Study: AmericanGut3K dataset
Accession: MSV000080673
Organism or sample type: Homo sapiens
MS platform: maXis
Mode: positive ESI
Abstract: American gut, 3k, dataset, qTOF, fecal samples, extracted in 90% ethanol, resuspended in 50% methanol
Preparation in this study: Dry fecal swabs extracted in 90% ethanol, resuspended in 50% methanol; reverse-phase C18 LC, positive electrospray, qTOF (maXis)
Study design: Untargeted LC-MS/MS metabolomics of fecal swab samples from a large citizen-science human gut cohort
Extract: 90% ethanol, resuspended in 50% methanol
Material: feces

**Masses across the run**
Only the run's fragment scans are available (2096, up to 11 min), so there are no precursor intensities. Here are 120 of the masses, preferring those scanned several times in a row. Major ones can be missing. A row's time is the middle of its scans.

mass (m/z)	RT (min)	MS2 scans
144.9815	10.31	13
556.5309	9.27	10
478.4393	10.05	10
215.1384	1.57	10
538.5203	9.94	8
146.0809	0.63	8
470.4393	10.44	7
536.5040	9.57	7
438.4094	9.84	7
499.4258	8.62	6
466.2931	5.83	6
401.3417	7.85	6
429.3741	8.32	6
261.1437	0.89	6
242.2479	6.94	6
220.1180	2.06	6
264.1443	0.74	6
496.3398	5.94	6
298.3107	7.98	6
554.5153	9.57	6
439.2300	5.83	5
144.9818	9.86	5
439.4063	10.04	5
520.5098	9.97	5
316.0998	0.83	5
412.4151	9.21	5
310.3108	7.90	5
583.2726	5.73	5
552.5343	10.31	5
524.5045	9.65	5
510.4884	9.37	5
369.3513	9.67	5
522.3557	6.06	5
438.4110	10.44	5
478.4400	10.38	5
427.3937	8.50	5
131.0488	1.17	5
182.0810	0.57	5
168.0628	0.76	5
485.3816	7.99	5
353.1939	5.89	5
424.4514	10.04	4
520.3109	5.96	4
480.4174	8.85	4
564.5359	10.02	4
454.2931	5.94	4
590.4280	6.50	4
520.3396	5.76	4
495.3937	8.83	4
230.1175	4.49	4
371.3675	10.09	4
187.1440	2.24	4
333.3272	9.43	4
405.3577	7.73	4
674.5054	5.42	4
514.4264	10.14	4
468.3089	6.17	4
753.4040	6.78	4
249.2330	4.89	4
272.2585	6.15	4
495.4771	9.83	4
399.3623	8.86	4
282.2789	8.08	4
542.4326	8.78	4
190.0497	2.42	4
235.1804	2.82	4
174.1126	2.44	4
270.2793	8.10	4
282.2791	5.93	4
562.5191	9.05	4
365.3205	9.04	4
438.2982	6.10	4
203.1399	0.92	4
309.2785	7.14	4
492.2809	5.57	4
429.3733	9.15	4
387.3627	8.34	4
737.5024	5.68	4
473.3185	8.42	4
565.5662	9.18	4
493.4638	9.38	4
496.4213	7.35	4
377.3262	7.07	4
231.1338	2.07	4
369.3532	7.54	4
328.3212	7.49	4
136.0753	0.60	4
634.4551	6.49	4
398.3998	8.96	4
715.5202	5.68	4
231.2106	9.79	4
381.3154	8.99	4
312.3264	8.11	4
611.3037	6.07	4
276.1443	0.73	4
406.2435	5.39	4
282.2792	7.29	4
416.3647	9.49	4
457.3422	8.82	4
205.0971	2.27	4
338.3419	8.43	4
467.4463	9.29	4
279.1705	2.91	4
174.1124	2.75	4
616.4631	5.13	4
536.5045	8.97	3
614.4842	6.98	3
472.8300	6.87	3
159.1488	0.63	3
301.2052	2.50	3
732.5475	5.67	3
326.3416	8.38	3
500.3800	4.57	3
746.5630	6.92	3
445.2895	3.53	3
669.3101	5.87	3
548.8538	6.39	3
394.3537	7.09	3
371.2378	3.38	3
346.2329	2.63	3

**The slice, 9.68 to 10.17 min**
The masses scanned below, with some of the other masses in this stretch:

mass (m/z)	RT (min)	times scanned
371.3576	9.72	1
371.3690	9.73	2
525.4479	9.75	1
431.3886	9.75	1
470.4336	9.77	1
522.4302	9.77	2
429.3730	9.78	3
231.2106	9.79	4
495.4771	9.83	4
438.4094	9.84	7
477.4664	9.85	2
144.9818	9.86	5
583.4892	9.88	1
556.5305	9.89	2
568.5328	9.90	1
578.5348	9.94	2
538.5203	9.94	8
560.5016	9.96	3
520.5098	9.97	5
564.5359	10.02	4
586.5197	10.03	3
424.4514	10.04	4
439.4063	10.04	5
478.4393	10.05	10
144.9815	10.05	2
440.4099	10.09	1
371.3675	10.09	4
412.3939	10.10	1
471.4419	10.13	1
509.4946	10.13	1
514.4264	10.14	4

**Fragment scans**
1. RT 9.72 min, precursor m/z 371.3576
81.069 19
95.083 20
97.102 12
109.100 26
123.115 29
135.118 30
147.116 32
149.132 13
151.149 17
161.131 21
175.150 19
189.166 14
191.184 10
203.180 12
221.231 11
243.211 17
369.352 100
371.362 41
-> Low-mass fragments fit 149.132 C11H17+, 81.069 C6H9+.

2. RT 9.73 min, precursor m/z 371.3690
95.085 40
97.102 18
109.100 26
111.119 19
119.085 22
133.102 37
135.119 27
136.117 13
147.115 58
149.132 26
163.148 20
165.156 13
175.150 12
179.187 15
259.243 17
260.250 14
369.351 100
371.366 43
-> Low-mass fragments fit 163.148 C12H19+, 149.132 C11H17+, 119.085 C9H11+, 95.085 C7H11+.

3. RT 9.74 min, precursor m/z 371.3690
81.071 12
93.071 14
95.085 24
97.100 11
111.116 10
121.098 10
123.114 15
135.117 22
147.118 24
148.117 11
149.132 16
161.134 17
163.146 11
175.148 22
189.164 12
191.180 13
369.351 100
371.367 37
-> Best ion formula, uncertain: C27H47+.

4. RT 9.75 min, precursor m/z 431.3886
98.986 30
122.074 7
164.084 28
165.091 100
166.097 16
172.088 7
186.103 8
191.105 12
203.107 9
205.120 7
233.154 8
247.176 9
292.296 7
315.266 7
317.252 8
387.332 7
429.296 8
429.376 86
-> The ion is C29H51O2+.

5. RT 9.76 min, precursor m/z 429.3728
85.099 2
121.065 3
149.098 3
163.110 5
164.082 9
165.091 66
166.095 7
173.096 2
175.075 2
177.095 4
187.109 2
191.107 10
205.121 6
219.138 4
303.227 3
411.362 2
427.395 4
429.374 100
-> Tentative formulas, best first: C29H49O2+ 0.83. Assuming C29H49O2+: assigned ions: 219.138 C14H19O2+, 191.107 C12H15O2+, 165.091 C10H13O2+.

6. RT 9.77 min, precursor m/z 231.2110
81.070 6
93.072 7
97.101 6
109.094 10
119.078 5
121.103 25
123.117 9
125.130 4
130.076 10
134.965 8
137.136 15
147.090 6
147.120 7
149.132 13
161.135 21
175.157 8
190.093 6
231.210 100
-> The ion is C17H27+. This scan alone may not settle the call.

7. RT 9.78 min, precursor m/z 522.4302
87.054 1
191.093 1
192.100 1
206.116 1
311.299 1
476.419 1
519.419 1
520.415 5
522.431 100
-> Tentative formulas, best first: C35H56NO2+ 0.43.

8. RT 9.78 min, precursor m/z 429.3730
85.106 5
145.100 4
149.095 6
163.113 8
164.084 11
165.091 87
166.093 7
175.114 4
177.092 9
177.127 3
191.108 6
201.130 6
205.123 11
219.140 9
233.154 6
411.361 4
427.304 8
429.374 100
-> The ion is C29H49O2+. This scan alone may not settle the call.
Peaks:
429.374: C29H49O2+ (precursor)
411.361: C29H47O+ (H2O lost)
165.091: C10H13O2+
149.095: C10H13O+
145.100: C11H13+

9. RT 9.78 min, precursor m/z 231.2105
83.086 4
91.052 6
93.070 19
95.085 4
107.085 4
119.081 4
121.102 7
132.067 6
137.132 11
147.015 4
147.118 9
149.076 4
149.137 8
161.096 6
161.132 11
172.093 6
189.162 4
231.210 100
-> Best ion formula, uncertain: C17H27+.

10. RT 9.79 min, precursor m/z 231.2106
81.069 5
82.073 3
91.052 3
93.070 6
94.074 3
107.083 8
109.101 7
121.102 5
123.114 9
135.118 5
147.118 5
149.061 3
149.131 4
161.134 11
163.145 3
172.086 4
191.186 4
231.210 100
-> Best ion formula, uncertain: C17H27+.

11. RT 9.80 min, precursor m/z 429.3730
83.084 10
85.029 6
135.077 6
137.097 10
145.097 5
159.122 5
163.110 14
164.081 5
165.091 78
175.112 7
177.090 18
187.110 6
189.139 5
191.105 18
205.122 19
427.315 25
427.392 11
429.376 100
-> Low-mass fragments fit 165.091 C10H13O2+, 145.097 C6H13N2O2+.

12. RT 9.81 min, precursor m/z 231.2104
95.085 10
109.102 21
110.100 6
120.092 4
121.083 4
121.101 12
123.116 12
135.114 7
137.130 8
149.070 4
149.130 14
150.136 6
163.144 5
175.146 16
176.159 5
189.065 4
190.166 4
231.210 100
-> Best ion formula, uncertain: C17H27+.

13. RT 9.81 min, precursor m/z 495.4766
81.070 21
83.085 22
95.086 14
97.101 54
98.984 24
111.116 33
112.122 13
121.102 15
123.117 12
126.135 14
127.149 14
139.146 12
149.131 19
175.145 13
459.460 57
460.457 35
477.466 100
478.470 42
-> Best ion formula, uncertain: C32H63O3+. Likely class: Fatty Acyls.
Peaks:
477.466: C32H61O2+ (H2O lost)
149.131: C11H17+
127.149: C9H19+
123.117: C9H15+
111.116: C8H15+
97.101: C7H13+
95.086: C7H11+
83.085: C6H11+
81.070: C6H9+

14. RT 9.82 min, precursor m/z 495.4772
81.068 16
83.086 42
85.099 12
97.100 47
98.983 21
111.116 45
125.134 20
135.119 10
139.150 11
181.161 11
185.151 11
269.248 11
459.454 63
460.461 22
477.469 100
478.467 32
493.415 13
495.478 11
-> Best ion formula, uncertain: C32H63O3+. This scan alone may not settle the call.

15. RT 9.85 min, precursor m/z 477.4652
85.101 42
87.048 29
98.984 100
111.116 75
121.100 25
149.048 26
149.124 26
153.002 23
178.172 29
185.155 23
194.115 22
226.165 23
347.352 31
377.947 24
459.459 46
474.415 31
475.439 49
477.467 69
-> Low-mass fragments fit 85.101 C6H13+.

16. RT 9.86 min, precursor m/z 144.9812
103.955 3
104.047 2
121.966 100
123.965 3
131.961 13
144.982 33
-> Likely inorganic or metal-containing ion.

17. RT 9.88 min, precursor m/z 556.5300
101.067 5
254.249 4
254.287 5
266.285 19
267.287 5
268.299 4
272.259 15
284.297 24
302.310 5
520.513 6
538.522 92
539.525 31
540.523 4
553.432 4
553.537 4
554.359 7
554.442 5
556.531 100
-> The ion is C34H70NO4+. This scan alone may not settle the call.

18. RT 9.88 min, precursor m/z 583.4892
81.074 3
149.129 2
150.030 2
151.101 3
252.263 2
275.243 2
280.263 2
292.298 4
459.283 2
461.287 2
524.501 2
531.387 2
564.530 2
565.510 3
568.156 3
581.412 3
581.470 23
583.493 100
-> Low-mass fragments fit 150.030 C6H4N3O2+, 149.129 C6H17N2O2+.

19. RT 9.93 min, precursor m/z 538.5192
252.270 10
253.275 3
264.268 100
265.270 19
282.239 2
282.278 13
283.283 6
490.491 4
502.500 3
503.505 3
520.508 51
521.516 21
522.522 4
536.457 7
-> Level 3: Cer 18:1;O2/16:0 | C34H67NO3 | [M+H]+. Double-bond positions are not determined.
Peaks:
520.508: C34H66NO2+ (H2O lost)
282.278: C18H36NO+
264.268: C18H34N+

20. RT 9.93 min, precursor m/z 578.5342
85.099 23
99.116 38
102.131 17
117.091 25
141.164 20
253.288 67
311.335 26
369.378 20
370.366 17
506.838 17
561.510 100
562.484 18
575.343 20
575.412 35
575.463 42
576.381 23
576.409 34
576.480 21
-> Low-mass fragments fit 141.164 C10H21+, 117.091 C6H13O2+.

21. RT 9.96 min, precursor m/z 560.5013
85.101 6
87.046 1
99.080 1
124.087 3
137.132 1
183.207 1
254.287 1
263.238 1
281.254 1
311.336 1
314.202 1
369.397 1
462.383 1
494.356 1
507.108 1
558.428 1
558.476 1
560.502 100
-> Appears at about the same time as scan 19, and together they fit one molecule, C34H67NO3, as [M+H]+ there and [M+Na]+ here. So this ion is probably C34H67NNaO3+.

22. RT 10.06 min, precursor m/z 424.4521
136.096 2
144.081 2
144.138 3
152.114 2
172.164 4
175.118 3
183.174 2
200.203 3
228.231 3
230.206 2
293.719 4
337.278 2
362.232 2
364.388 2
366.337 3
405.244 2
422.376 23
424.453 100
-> Low-mass fragments fit 144.138 C8H18NO+, 136.096 C5H14NO3+.

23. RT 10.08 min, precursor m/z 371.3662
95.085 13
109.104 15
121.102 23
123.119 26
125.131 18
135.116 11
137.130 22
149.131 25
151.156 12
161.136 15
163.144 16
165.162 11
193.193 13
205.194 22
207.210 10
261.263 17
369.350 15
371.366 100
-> Best ion formula, uncertain: C27H47+. This scan alone may not settle the call.

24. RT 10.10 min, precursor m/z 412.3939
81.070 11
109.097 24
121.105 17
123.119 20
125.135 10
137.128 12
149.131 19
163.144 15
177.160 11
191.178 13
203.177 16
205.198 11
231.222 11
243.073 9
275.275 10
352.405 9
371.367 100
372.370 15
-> Best ion formula, uncertain: C29H50N+. Some main peaks are unassigned, so the spectrum may be mixed.

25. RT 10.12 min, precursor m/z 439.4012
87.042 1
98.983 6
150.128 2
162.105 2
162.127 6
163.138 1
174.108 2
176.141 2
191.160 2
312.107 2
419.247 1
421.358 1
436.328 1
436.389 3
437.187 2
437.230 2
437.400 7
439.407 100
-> Low-mass fragments fit 162.127 C11H16N+, 150.128 C10H16N+.

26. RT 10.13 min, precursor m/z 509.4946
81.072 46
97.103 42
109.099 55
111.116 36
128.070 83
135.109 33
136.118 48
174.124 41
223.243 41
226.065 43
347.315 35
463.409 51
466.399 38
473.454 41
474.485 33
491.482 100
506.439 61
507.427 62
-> Precursor loses H2O to 491.482.

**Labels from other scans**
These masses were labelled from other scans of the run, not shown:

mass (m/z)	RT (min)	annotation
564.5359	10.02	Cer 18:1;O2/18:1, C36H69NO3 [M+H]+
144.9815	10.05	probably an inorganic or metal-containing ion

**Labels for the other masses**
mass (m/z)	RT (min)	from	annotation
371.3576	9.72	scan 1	unassigned
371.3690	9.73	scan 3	tentatively C27H47+
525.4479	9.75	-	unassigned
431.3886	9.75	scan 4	probably C29H51O2+
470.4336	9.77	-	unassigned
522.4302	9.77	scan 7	unassigned
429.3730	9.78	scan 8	probably C29H49O2+
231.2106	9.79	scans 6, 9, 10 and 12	probably C17H27+
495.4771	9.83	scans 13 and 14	tentatively C32H63O3+
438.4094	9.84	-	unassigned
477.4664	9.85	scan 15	unassigned
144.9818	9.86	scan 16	probably an inorganic or metal-containing ion
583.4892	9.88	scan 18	unassigned
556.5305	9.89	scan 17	probably C34H70NO4+
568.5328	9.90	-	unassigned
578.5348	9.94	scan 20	unassigned
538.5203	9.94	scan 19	Cer 18:1;O2/16:0, C34H67NO3 [M+H]+
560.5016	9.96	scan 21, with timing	probably [M+Na]+ of the molecule that gives 538.5203 (Cer 18:1;O2/16:0)
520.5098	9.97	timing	probably [M+H-H2O]+ of the molecule that gives 538.5203 (Cer 18:1;O2/16:0)
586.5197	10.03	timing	probably [M+Na]+ of the molecule that gives 564.5359 (Cer 18:1;O2/18:1)
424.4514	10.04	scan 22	unassigned
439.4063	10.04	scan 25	unassigned
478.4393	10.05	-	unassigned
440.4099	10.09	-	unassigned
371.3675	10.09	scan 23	tentatively C27H47+
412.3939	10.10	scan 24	tentatively C29H50N+ (the spectrum may be mixed)
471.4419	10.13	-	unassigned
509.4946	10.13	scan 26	unassigned
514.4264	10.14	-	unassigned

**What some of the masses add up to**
- At 9.94 min, 3 masses probably come from one molecule, Cer 18:1;O2/16:0 (C34H67NO3): 538.5203 [M+H]+, 560.5016 [M+Na]+ and 520.5098 [M+H-H2O]+.
- At 10.02 min, 2 masses probably come from one molecule, Cer 18:1;O2/18:1 (C36H69NO3): 564.5359 [M+H]+ and 586.5197 [M+Na]+.